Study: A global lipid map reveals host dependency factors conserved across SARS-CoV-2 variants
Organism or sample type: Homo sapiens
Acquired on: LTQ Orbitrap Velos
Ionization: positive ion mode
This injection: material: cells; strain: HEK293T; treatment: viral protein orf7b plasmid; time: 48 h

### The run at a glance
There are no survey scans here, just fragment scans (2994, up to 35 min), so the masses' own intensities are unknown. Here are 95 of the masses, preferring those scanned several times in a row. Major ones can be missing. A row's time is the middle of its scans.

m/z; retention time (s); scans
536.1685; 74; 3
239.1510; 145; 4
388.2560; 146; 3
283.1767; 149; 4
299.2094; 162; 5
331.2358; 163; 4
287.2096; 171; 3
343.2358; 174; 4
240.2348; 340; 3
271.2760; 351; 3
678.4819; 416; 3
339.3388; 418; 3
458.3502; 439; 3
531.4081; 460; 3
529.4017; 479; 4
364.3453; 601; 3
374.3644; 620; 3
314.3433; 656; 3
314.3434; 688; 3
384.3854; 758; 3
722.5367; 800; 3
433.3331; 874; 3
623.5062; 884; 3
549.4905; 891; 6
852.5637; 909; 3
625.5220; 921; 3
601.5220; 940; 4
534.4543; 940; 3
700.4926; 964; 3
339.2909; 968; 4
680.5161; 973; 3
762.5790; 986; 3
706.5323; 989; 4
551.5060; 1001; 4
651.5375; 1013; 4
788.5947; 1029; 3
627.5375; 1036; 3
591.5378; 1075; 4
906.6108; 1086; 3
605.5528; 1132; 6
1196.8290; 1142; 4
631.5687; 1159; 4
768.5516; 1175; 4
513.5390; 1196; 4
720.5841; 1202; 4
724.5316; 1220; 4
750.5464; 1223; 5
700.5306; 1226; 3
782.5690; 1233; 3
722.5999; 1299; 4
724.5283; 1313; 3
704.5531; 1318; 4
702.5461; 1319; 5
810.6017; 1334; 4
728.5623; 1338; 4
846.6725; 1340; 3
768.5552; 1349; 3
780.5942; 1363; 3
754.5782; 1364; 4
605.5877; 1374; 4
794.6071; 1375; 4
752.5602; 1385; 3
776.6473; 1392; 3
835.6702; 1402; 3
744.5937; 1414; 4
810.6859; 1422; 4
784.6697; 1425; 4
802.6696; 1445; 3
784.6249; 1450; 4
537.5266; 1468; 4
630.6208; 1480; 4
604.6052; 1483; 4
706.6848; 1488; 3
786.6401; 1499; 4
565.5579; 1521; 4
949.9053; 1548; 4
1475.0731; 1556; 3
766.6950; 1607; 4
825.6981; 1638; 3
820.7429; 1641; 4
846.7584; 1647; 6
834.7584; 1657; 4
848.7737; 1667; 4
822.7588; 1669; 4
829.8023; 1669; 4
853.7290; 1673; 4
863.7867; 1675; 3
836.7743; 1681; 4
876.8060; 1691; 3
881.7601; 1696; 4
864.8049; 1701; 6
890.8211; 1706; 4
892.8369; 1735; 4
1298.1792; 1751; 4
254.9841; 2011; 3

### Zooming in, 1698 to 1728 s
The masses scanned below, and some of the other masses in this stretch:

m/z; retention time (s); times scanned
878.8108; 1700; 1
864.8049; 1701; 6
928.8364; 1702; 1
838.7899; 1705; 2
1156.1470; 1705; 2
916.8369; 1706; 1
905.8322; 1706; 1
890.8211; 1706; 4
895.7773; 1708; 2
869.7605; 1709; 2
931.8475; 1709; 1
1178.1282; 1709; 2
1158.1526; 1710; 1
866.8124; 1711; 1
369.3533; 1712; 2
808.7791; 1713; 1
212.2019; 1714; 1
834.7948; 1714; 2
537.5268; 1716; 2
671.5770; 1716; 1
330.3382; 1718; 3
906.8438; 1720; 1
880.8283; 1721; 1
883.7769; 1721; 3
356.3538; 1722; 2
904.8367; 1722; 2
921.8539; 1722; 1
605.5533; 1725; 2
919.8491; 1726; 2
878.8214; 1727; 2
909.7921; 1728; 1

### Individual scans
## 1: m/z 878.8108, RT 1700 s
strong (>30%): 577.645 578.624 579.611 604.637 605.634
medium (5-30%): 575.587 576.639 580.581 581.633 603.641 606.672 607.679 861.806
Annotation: Best ion formula, uncertain: C55H106NO6+. What was isolated is the M+2 isotope of that ion.

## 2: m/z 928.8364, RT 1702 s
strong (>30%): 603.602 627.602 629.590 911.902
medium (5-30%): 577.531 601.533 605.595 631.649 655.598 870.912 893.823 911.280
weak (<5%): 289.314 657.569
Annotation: Best ion formula, uncertain: C59H110NO6+.

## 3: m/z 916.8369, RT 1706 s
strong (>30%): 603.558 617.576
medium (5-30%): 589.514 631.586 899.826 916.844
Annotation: Best ion formula, uncertain: C58H110NO6+.
Assigned peaks: m/z 603.558 C36H75O6+; m/z 617.576 C37H77O6+; m/z 916.844 C58H110NO6+ precursor

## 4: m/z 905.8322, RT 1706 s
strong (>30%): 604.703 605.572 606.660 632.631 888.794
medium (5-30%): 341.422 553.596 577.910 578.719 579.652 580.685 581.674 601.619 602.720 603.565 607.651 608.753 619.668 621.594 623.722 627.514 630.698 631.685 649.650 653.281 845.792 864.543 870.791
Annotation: Best ion formula, uncertain: C56H109N2O6+. Another ion of the same compound would help confirm this.

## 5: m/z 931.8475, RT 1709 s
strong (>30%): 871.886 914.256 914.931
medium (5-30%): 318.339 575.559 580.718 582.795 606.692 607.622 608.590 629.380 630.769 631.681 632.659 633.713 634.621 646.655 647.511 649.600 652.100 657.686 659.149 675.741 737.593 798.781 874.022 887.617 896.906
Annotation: Best ion formula, uncertain: C58H111N2O6+. Another ion of the same compound would help confirm this.

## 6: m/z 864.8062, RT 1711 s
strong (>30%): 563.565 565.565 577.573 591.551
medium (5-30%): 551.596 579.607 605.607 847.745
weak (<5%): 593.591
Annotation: Composition C54H106NO6+; not identified further. This scan alone may not settle the call.

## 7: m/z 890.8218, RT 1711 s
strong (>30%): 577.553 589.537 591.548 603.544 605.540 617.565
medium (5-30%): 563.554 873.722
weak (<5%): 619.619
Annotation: Composition C56H108NO6+; not identified further.

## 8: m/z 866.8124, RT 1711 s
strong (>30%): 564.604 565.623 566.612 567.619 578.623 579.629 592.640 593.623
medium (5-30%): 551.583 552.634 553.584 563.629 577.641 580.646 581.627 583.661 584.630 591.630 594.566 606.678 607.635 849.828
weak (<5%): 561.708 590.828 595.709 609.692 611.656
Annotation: Best ion formula, uncertain: C54H106NO6+. What was isolated is the M+2 isotope of that ion.

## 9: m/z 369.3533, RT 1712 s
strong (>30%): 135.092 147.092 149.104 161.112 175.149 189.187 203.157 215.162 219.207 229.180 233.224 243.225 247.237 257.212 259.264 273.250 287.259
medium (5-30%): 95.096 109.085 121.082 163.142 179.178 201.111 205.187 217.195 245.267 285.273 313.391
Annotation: Composition C27H45+; not identified further. This scan alone may not settle the call. Much of the strong signal is not assigned to this ion.

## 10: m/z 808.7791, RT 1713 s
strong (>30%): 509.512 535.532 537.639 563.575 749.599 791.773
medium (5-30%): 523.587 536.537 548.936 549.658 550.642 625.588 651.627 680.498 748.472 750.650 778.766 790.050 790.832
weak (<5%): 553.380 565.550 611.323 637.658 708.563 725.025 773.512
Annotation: Best ion formula, uncertain: C51H102NO5+.

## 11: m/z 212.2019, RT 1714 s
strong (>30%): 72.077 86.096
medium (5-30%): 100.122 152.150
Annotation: Best ion formula, uncertain: C13H26NO+. Much of the strong signal is not assigned to this ion.

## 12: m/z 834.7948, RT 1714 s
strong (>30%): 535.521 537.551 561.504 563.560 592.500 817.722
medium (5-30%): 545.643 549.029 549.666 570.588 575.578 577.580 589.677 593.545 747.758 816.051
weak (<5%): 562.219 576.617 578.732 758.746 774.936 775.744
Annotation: Best ion formula, uncertain: C53H104NO5+.

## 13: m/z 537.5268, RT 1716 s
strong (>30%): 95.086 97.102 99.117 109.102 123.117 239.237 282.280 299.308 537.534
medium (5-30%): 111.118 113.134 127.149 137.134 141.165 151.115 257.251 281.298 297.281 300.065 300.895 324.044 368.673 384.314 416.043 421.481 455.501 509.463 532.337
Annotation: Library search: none. Formula: undetermined. Small ions: 141.165 C10H21+, 123.117 C9H15+, 109.102 C8H13+, 99.117 C7H15+, 97.102 C7H13+, 95.086 C7H11+.

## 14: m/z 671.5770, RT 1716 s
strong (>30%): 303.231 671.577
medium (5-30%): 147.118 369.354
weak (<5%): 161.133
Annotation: C45H76O2, [M+Na]+: CE 18:2 or an isomer (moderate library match).
Assigned peaks: m/z 161.133 C12H17+; m/z 303.231 C18H32NaO2+; m/z 369.354 C27H45+; m/z 671.577 C45H76NaO2+ precursor

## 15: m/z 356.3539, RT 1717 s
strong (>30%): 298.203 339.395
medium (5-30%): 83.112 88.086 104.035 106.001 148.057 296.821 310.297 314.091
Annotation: Best ion formula, uncertain: C22H46NO2+.

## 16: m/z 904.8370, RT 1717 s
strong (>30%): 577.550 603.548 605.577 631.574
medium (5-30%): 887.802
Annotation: Best ion formula, uncertain: C57H110NO6+.

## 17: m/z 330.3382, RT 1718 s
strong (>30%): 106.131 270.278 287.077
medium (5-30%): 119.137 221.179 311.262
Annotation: Best ion formula, uncertain: C20H44NO2+. Much of the strong signal is not assigned to this ion.

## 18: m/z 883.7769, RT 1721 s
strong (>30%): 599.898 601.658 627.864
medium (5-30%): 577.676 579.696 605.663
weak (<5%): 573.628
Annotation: Composition C55H104NaO6+; not identified further. This scan alone may not settle the call. Much of the strong signal is not assigned to this ion.

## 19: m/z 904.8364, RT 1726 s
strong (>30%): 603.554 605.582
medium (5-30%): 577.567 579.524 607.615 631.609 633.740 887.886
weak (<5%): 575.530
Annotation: Best ion formula, uncertain: C57H110NO6+.

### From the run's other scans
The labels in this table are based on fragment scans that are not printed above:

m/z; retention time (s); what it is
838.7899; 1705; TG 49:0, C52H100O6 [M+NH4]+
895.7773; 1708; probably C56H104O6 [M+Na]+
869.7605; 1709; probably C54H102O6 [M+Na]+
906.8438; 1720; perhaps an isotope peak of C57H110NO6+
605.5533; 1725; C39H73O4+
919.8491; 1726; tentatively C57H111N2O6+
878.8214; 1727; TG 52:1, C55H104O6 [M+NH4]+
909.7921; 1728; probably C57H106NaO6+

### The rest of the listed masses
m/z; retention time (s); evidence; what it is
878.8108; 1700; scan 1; perhaps an isotope peak of C55H106NO6+
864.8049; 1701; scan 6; probably C54H106NO6+
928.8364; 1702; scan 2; tentatively C59H110NO6+
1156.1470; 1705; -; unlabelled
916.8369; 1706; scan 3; tentatively C58H110NO6+
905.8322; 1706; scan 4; tentatively C56H109N2O6+
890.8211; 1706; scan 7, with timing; probably [M+NH4]+ of the molecule that gives 895.7773 (C56H104O6)
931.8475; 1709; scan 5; tentatively C58H111N2O6+
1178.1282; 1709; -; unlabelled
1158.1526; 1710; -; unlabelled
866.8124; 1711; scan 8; perhaps an isotope peak of C54H106NO6+
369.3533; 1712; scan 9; probably C27H45+ (the spectrum may be mixed)
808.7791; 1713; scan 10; tentatively C51H102NO5+
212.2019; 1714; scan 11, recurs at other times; tentatively C13H26NO+ (the spectrum may be mixed) (perhaps background, or a peak's tail)
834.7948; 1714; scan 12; tentatively C53H104NO5+
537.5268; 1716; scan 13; unlabelled
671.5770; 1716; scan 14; tentatively CE 18:2 or an isomer, C45H76O2 [M+Na]+
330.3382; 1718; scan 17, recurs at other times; tentatively C20H44NO2+ (the spectrum may be mixed) (perhaps background, or a peak's tail)
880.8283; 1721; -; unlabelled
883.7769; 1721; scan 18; probably C55H104NaO6+ (the spectrum may be mixed)
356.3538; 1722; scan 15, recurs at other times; tentatively C22H46NO2+ (perhaps background, or a peak's tail)
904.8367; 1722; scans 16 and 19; tentatively C57H110NO6+
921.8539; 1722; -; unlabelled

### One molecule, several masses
- At 1708 s, 2 masses probably come from one molecule, C56H104O6: 895.7773 [M+Na]+ and 890.8211 [M+NH4]+.